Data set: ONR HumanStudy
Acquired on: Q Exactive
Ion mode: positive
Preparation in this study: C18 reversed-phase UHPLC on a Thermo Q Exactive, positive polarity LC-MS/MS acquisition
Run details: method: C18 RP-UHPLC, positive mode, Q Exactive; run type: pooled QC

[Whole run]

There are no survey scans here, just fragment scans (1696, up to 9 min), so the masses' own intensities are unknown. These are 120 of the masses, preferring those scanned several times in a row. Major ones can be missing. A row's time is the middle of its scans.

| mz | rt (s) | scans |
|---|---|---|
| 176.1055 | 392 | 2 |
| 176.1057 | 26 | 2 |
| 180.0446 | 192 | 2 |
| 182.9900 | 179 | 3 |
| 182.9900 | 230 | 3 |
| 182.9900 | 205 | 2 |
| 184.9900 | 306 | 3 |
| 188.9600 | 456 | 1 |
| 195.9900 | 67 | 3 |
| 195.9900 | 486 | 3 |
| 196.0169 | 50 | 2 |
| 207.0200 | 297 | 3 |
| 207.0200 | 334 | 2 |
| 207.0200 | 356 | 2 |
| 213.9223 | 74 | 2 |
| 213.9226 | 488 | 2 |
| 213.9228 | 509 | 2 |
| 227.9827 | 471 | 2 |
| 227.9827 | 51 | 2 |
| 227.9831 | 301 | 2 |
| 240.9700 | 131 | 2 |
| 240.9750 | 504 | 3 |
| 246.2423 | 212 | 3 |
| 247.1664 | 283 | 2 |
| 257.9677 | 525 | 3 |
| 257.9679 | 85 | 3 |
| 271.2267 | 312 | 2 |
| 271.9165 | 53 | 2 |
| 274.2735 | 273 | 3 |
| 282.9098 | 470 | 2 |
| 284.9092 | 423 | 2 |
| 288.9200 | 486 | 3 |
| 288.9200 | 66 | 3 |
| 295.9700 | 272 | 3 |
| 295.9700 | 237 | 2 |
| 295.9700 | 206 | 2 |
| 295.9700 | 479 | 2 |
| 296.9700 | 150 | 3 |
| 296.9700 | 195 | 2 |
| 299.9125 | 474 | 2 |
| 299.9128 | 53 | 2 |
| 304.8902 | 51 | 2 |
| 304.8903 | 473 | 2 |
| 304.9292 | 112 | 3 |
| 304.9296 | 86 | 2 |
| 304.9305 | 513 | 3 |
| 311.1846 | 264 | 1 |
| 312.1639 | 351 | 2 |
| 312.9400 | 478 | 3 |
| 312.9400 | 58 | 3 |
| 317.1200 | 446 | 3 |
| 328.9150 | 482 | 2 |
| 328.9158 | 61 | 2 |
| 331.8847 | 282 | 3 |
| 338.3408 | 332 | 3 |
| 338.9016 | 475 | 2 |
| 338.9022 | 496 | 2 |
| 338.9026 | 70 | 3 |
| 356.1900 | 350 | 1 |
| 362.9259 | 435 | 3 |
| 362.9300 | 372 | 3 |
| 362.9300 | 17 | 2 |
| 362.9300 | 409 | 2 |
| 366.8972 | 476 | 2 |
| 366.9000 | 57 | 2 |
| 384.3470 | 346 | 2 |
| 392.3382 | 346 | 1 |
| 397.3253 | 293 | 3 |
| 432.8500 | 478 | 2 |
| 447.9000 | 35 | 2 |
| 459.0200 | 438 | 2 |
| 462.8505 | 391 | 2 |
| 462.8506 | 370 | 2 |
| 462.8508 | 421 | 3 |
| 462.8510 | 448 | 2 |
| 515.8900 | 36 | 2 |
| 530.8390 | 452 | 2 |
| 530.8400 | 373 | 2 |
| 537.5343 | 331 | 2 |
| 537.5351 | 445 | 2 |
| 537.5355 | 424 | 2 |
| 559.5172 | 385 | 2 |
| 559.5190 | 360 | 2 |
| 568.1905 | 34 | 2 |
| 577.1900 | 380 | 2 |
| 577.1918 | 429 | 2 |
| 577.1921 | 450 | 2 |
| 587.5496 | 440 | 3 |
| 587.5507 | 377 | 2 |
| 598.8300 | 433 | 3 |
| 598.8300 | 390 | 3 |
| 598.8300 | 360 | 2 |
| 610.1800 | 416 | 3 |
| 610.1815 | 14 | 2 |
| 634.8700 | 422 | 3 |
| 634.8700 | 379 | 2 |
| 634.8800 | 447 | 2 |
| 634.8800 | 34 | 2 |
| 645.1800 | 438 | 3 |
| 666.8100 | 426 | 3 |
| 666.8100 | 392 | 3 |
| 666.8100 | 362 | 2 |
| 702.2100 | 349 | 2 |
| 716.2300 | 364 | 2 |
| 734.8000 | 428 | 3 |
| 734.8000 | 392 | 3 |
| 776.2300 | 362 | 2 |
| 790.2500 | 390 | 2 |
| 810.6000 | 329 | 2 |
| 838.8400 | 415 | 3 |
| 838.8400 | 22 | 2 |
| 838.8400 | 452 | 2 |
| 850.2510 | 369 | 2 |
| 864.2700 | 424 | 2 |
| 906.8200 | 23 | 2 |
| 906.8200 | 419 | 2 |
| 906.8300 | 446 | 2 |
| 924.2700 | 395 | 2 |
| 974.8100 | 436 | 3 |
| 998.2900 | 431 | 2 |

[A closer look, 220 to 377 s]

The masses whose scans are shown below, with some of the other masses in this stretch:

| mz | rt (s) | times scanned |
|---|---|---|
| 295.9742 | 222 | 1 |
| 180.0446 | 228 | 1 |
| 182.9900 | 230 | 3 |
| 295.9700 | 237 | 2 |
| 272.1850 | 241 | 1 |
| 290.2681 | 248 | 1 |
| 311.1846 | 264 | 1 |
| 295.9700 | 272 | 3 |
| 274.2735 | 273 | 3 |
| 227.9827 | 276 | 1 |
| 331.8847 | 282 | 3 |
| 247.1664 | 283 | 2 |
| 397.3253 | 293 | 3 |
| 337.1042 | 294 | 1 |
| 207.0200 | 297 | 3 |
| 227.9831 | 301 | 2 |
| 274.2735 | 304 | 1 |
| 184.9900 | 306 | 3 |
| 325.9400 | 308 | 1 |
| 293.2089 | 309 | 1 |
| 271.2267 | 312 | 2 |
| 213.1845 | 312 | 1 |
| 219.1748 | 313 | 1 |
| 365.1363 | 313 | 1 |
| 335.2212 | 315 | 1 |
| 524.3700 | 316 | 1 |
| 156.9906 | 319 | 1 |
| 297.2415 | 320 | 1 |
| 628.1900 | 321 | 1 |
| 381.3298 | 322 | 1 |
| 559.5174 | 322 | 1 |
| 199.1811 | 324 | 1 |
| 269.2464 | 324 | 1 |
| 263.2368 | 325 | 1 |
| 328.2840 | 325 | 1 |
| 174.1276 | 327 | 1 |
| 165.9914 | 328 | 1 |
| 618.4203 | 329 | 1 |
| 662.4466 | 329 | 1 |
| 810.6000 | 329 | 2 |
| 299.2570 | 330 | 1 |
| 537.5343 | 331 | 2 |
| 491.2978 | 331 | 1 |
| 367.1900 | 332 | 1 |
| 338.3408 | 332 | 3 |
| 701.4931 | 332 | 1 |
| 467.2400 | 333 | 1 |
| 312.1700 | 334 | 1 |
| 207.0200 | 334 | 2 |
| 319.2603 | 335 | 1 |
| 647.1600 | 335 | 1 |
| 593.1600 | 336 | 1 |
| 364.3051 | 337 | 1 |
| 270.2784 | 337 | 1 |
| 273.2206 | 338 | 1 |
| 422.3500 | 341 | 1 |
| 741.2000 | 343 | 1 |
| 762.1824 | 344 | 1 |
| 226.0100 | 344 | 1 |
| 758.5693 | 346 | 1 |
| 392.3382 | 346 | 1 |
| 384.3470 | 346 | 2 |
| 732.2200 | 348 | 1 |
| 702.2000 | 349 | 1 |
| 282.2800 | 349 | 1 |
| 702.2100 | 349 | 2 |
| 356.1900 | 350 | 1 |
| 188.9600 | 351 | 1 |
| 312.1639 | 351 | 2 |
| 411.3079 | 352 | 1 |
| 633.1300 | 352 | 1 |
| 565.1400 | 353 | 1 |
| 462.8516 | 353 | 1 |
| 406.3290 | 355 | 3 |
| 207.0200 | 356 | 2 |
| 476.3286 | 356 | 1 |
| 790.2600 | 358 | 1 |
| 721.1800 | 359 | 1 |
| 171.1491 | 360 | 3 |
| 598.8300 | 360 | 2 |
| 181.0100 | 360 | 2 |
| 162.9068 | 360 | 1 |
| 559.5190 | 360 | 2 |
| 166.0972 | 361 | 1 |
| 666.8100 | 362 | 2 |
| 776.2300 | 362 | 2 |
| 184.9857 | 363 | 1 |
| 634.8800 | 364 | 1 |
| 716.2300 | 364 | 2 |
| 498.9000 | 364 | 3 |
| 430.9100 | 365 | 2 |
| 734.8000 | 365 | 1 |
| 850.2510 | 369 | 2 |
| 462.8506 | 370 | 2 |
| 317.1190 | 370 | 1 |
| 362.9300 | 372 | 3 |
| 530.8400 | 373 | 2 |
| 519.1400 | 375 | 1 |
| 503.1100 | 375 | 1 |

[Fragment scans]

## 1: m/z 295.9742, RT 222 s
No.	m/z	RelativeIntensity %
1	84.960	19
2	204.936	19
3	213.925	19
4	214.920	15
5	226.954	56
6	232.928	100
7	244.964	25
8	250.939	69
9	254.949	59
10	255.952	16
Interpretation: Reads as inorganic or metal-containing ion. (p = 0.80)

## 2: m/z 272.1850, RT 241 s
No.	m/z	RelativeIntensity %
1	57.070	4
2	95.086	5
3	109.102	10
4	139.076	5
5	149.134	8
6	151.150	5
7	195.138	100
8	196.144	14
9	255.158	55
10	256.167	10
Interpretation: Composition C14H26NO4+; not identified further. (p = 1.00).
Annotated peaks: 57.070 C4H9+; 95.086 C7H11+; 109.102 C8H13+; 139.076 C8H11O2+; 149.134 C11H17+; 151.150 C11H19+; 195.138 C12H19O2+ (C2H7NO2 lost); 255.158 C14H23O4+ (NH3 lost)

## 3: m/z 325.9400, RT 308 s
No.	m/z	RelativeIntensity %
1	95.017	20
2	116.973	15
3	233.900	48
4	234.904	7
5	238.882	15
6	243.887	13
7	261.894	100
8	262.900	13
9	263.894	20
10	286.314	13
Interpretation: Reads as inorganic or metal-containing ion. (p = 0.80)

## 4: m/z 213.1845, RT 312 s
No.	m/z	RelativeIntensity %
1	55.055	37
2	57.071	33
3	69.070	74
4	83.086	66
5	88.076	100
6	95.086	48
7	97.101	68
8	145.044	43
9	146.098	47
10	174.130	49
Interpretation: Composition C13H25O2+; not identified further. (p = 0.99).
Annotated peaks: 55.055 C4H7+; 57.071 C4H9+; 69.070 C5H9+; 83.086 C6H11+; 95.086 C7H11+; 97.101 C7H13+

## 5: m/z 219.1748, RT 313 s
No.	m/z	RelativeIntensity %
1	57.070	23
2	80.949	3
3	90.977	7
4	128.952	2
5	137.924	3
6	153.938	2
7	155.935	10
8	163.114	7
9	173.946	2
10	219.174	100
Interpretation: Composition C15H23O+; not identified further. A better scan would help confirm this.

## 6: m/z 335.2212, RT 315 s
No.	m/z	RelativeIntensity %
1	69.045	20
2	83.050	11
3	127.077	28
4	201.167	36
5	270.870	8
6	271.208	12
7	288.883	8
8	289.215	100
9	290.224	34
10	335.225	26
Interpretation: Ion formula probably C18H32NaO4+. A better scan would help confirm this. (p = 0.69).
Annotated peaks: 83.050 C5H7O+; 127.077 C7H11O2+; 289.215 C17H30NaO2+ (CH2O2 lost)

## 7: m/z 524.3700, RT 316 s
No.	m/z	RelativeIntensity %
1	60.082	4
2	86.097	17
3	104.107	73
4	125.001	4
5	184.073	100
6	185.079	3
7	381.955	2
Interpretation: Lipid: LPC 18:0 (C26H54NO7P, [M+H]+).
Annotated peaks: 60.082 C3H10N+; 86.097 C5H12N+; 104.107 C5H14NO+; 184.073 C5H15NO4P+

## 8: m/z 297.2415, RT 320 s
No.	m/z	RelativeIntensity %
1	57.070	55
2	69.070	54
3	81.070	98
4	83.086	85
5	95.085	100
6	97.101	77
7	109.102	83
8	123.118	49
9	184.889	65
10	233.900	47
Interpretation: Composition C18H33O3+; not identified further. (p = 1.00).
Annotated peaks: 57.070 C4H9+; 69.070 C5H9+; 81.070 C6H9+; 83.086 C6H11+; 95.085 C7H11+; 97.101 C7H13+; 109.102 C8H13+; 123.118 C9H15+

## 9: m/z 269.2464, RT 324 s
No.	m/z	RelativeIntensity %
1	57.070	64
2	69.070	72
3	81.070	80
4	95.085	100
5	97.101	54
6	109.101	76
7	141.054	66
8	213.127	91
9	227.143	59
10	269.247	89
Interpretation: Composition C17H33O2+; not identified further. (p = 0.97).
Annotated peaks: 57.070 C4H9+; 69.070 C5H9+; 81.070 C6H9+; 95.085 C7H11+; 97.101 C7H13+; 109.101 C8H13+; 269.247 C17H33O2+ precursor

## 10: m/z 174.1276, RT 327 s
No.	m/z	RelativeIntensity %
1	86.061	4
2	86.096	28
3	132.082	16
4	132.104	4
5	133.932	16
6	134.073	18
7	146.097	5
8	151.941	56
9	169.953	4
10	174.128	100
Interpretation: Ion formula probably C12H16N+.

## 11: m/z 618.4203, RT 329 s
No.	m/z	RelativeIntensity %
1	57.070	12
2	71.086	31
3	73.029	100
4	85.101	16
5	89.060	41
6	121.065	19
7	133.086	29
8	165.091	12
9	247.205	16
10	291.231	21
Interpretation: Level 3: related to the [M+NH4]+ ion of Nonoxynol-9, CCCCCCCCCc1ccc(OCCOCCOCCOCCOCCOCCOCCOCCOCCO)cc1, with -CH4 (-16.0313 Da). Formula C32H56O10, [M+NH4]+. The formula is firmer than the structure.
Annotated peaks: 57.070 C4H9+; 71.086 C5H11+; 73.029 C3H5O2+; 85.101 C6H13+; 89.060 C4H9O2+; 121.065 C8H9O+; 133.086 C6H13O3+; 165.091 C10H13O2+; 247.205 C17H27O+; 291.231 C19H31O2+

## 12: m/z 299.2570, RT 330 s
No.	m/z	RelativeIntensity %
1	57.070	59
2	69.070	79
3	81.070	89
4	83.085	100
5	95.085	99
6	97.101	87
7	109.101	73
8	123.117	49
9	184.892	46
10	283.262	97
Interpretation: Composition C18H35O3+; not identified further. (p = 1.00). Class: Fatty Acyls.
Annotated peaks: 57.070 C4H9+; 69.070 C5H9+; 81.070 C6H9+; 83.085 C6H11+; 95.085 C7H11+; 97.101 C7H13+; 109.101 C8H13+; 123.117 C9H15+

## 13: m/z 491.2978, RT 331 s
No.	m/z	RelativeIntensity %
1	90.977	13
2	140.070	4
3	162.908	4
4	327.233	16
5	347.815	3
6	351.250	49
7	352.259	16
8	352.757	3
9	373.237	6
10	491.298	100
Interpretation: Likely formula C26H44O7 ([M+Na]+, ion C26H44NaO7+). This ion alone may not settle the call. (p = 0.75).
Annotated peaks: 90.977 C3NaO2+; 327.233 C20H32NaO2+; 491.298 C26H44NaO7+ precursor

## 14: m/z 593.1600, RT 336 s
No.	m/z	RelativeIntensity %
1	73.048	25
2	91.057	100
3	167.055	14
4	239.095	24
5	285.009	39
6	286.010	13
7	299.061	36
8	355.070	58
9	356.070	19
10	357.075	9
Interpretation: Reads as siloxane background ion. (p = 0.95)

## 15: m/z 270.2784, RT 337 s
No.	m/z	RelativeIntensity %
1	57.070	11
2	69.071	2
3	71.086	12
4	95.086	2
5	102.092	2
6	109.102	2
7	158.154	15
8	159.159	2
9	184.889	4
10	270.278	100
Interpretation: Likely formula C17H35NO ([M+H]+, ion C17H36NO+). (p = 0.92).
Annotated peaks: 57.070 C4H9+; 69.071 C5H9+; 71.086 C5H11+; 95.086 C7H11+; 102.092 C5H12NO+; 109.102 C8H13+; 158.154 C9H20NO+; 270.278 C17H36NO+ precursor
Possible structures for C17H35NO [M+H]+ (probability): N,N-bis(2-ethylhexyl)formamide, CCCCC(CC)CN(C=O)CC(CC)CCCC 28%; N,N-dioctylformamide, CCCCCCCCN(C=O)CCCCCCCC 6%; N-octylnonanamide, CCCCCCCCNC(=O)CCCCCCCC 4%; not listed 62%

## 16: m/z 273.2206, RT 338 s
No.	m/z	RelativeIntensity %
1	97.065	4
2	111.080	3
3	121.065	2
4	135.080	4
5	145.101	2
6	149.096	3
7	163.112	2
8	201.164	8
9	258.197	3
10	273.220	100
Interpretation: Likely formula C19H28O ([M+H]+, ion C19H29O+). (p = 0.90).
Annotated peaks: 97.065 C6H9O+; 111.080 C7H11O+; 121.065 C8H9O+; 135.080 C9H11O+; 145.101 C11H13+; 149.096 C10H13O+; 163.112 C11H15O+; 201.164 C15H21+ (C4H8O lost); 273.220 C19H29O+ precursor

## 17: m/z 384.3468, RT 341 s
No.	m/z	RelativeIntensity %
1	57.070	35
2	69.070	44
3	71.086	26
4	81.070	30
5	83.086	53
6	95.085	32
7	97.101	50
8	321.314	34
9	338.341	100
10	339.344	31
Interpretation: Likely formula C23H45NO3 ([M+H]+, ion C23H46NO3+). (p = 0.98).
Annotated peaks: 57.070 C4H9+; 69.070 C5H9+; 71.086 C5H11+; 81.070 C6H9+; 83.086 C6H11+; 95.085 C7H11+; 97.101 C7H13+; 321.314 C22H41O+ (CH5NO2 lost); 338.341 C22H44NO+ (CH2O2 lost)

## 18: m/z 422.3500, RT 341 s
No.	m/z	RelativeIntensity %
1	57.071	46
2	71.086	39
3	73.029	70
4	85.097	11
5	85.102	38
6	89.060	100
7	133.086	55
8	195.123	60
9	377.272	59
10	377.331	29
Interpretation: Likely formula C22H44O6 ([M+NH4]+, ion C22H48NO6+). A better scan would help confirm this. (p = 0.81).
Annotated peaks: 57.071 C4H9+; 71.086 C5H11+; 73.029 C3H5O2+; 85.102 C6H13+; 195.123 C8H19O5+

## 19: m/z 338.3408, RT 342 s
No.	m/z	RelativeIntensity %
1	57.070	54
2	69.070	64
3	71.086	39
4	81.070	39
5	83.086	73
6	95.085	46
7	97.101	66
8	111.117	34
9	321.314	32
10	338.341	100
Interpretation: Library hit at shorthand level: FA 22:1 amide | C22H43NO | [M+H]+. Double-bond position and branching are not determined. (fatty acid amide).
Annotated peaks: 57.070 C4H9+; 69.070 C5H9+; 71.086 C5H11+; 81.070 C6H9+; 83.086 C6H11+; 95.085 C7H11+; 97.101 C7H13+; 111.117 C8H15+; 321.314 C22H41O+ (NH3 lost); 338.341 C22H44NO+ precursor

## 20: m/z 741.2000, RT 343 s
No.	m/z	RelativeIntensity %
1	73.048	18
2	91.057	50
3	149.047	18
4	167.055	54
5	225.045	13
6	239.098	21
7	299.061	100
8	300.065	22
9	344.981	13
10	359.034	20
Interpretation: Reads as siloxane background ion. (p = 0.95)

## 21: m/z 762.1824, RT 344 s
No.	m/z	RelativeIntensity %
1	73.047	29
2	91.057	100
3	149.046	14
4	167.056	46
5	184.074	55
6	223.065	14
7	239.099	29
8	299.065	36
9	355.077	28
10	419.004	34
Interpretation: Reads as siloxane background ion. (p = 0.95)

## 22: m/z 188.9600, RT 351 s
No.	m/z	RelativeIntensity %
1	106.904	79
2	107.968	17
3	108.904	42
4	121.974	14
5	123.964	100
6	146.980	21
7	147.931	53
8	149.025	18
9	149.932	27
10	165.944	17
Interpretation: Reads as inorganic or metal-containing ion. (p = 0.80)

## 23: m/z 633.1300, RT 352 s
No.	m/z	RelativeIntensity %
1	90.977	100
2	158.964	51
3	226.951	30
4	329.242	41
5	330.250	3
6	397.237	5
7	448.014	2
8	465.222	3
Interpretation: Reads as inorganic or metal-containing ion. (p = 0.80)

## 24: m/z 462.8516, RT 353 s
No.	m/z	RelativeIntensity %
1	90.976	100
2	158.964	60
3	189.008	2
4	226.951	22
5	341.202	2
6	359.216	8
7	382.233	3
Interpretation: Likely salt cluster ion: C4H8O10Cl2Na6K+. (p = 0.87)

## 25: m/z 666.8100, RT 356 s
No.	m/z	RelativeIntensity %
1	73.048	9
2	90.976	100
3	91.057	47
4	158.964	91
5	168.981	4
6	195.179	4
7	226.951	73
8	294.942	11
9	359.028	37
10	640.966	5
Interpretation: Reads as inorganic or metal-containing ion. (p = 0.80)

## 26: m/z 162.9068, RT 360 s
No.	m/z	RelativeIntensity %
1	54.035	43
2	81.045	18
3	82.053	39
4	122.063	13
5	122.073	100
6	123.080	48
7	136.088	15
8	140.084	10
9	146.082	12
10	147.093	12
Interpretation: Unknown.

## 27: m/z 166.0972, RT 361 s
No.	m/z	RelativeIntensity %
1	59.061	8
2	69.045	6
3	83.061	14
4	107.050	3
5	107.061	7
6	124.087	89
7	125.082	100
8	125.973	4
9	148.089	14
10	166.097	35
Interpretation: Likely formula C8H11N3O ([M+H]+, ion C8H12N3O+). (p = 0.87).
Annotated peaks: 59.061 C2H7N2+; 69.045 C3H5N2+ (C5H7NO lost); 83.061 C4H7N2+ (C4H5NO lost); 107.061 C6H7N2+ (C2H5NO lost); 124.087 C6H10N3+ (C2H2O lost); 148.089 C8H10N3+ (H2O lost); 166.097 C8H12N3O+ precursor
Possible structures for C8H11N3O [M+H]+ (probability): N-(2,5-dimethylpyrimidin-4-yl)acetamide, CC(=O)Nc1nc(C)ncc1C (in silico) 9%; CC(=O)Nc1cnc(C)nc1C (in silico) 4%; CC(=O)Nc1nc(C)cnc1C (in silico) 4%; not listed 83%

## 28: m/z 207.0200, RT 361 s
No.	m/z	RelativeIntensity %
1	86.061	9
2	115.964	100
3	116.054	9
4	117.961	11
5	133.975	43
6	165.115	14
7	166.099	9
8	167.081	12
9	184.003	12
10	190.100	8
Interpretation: Reads as inorganic or metal-containing ion. A better scan would help confirm this. (p = 0.78)

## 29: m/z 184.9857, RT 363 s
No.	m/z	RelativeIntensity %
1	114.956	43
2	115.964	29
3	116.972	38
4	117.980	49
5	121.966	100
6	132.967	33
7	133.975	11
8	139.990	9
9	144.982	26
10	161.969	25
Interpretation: Reads as inorganic or metal-containing ion. (p = 0.80)

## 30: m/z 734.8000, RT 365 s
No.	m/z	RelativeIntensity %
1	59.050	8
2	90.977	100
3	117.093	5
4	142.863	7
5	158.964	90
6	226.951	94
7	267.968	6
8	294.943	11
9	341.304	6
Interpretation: Likely salt cluster ion: C8H4O10Cl2F12Na6K+. (p = 0.60)

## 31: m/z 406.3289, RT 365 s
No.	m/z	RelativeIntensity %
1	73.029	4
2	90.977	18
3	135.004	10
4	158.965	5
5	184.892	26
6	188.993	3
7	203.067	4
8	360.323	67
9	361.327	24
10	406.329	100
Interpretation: Ion formula probably C25H44NO3+. A better scan would help confirm this.

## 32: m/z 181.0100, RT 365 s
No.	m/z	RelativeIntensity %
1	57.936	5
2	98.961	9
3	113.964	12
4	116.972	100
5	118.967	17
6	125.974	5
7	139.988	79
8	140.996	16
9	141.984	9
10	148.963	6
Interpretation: Reads as inorganic or metal-containing ion. (p = 0.80)

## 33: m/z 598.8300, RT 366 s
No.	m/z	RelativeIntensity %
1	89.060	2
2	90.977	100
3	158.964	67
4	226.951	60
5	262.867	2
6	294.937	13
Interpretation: Reads as inorganic or metal-containing ion. (p = 0.80)

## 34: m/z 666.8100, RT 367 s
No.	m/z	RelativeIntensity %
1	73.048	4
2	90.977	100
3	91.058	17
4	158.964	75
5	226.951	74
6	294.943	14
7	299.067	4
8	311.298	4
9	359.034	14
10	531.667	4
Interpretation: Reads as inorganic or metal-containing ion. (p = 0.80)

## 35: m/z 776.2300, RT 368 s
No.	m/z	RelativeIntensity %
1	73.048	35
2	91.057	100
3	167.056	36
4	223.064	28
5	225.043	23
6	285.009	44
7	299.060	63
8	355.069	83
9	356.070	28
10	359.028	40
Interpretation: Reads as siloxane background ion. (p = 0.95)

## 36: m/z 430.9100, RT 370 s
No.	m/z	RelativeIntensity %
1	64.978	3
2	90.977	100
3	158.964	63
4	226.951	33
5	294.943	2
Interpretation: Reads as salt cluster ion. (p = 0.80)

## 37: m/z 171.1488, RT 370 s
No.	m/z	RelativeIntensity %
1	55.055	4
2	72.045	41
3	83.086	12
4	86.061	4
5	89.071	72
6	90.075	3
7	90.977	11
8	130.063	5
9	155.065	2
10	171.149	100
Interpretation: [M+H]+ of C9H18N2O, probably 3-Cyclohexyl-1,1-dimethylurea, CN(C)C(=O)NC1CCCCC1. (p = 0.71).
Annotated peaks: 55.055 C4H7+; 72.045 C3H6NO+ (C6H13N lost); 83.086 C6H11+ (C3H8N2O lost); 86.061 C4H8NO+ (C5H11N lost); 89.071 C3H9N2O+ (C6H10 lost); 171.149 C9H19N2O+ precursor
Possible structures for C9H18N2O [M+H]+ (probability): 3-Cyclohexyl-1,1-dimethylurea, CN(C)C(=O)NC1CCCCC1 71%; not listed 29%

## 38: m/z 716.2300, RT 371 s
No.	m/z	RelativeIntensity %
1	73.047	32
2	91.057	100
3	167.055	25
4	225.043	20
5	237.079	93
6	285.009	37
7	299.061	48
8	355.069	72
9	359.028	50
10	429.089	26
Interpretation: Reads as siloxane background ion. (p = 0.95)

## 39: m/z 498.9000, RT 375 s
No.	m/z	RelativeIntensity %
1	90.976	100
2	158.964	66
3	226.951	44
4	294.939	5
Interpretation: Reads as salt cluster ion. (p = 0.96)

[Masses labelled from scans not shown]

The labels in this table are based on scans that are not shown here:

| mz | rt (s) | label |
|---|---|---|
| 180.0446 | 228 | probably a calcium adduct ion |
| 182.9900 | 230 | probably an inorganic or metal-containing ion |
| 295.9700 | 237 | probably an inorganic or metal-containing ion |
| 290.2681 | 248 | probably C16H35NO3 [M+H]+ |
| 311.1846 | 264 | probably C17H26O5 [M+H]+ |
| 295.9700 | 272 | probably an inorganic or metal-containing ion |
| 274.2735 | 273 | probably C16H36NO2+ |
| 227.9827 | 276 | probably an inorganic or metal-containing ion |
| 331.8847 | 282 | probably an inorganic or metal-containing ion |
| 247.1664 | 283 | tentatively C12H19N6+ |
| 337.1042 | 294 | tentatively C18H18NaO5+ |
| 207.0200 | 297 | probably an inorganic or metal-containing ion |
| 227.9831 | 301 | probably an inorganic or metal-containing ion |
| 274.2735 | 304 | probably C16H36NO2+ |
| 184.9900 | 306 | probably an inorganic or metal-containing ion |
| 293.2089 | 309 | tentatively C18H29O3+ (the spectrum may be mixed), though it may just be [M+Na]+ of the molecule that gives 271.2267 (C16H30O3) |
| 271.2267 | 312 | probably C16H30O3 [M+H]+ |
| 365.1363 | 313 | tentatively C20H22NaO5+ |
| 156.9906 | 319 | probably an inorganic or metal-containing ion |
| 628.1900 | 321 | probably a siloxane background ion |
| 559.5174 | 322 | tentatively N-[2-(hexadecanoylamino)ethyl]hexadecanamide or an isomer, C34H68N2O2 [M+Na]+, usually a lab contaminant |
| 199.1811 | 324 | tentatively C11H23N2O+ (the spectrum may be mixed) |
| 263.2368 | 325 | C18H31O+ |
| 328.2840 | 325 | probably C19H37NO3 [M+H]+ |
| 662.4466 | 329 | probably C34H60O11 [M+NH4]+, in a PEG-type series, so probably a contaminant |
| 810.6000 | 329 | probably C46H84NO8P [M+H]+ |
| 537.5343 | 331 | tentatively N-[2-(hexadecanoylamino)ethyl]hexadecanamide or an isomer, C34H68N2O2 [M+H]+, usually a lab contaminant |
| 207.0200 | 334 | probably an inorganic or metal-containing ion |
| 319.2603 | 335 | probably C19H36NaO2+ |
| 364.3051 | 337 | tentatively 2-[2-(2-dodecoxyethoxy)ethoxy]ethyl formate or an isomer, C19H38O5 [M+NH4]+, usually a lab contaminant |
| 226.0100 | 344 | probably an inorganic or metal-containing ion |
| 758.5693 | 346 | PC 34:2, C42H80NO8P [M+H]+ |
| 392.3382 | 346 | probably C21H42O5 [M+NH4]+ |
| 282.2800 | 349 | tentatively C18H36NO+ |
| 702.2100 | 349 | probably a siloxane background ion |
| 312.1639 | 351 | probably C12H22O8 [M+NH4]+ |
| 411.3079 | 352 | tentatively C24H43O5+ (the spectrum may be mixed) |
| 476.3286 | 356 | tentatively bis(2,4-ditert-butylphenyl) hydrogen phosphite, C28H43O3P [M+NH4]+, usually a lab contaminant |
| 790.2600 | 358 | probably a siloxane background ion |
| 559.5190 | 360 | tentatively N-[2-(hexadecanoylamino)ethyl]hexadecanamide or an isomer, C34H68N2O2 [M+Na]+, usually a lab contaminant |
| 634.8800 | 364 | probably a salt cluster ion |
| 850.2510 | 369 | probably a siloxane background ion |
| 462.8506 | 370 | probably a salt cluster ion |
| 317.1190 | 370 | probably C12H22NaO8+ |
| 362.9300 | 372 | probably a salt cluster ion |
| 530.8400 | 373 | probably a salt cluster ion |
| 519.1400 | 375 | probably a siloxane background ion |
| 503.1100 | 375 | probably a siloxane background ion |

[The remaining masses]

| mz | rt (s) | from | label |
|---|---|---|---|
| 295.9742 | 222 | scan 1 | probably an inorganic or metal-containing ion |
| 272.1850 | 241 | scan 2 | C14H26NO4+ |
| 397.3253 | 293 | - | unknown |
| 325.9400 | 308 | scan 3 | probably an inorganic or metal-containing ion |
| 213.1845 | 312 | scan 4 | C13H25O2+ |
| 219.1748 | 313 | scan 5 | probably C15H23O+ |
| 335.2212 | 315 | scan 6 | tentatively C18H32NaO4+ |
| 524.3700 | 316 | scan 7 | LPC 18:0, C26H54NO7P [M+H]+ |
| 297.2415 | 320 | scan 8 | C18H33O3+ |
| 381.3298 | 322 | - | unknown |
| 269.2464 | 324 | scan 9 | C17H33O2+ |
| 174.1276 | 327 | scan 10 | tentatively C12H16N+ |
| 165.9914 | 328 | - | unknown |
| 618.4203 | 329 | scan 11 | probably C32H56O10 [M+NH4]+, in a PEG-type series, so probably a contaminant |
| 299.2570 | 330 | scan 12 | C18H35O3+ |
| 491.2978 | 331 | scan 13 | probably C26H44O7 [M+Na]+ |
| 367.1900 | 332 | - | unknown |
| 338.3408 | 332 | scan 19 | putatively FA 22:1 amide, C22H43NO [M+H]+, usually a lab contaminant |
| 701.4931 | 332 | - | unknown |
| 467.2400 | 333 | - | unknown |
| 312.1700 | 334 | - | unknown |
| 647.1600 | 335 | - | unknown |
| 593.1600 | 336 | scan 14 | probably a siloxane background ion |
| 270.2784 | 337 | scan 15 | probably C17H35NO [M+H]+ |
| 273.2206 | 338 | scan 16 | probably C19H28O [M+H]+ |
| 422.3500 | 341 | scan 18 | probably C22H44O6 [M+NH4]+ |
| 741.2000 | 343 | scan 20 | probably a siloxane background ion |
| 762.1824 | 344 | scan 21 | probably a siloxane background ion |
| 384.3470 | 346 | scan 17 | probably C23H45NO3 [M+H]+ |
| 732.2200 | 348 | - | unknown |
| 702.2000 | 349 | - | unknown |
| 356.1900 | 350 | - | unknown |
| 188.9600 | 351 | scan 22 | probably an inorganic or metal-containing ion |
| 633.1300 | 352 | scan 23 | probably an inorganic or metal-containing ion |
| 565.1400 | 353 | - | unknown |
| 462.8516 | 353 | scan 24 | probably a salt cluster ion |
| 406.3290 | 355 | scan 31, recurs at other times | tentatively C25H44NO3+ (perhaps background, or a peak's tail) |
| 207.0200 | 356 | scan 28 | probably an inorganic or metal-containing ion |
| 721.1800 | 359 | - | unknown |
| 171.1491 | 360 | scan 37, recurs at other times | likely 3-Cyclohexyl-1,1-dimethylurea, C9H18N2O [M+H]+ (perhaps background, or a peak's tail) |
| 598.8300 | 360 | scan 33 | probably an inorganic or metal-containing ion |
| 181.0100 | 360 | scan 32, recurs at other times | probably an inorganic or metal-containing ion (perhaps background, or a peak's tail) |
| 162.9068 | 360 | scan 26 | unknown |
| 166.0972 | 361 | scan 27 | probably C8H11N3O [M+H]+ |
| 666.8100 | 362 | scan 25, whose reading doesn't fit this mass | unknown |
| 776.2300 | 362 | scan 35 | probably a siloxane background ion |
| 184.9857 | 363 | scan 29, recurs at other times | probably an inorganic or metal-containing ion (perhaps background, or a peak's tail) |
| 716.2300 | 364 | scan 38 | probably a siloxane background ion |
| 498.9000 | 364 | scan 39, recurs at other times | probably a salt cluster ion (perhaps background, or a peak's tail) |
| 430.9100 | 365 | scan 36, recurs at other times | probably a salt cluster ion (perhaps background, or a peak's tail) |
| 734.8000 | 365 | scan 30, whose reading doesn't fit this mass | unknown |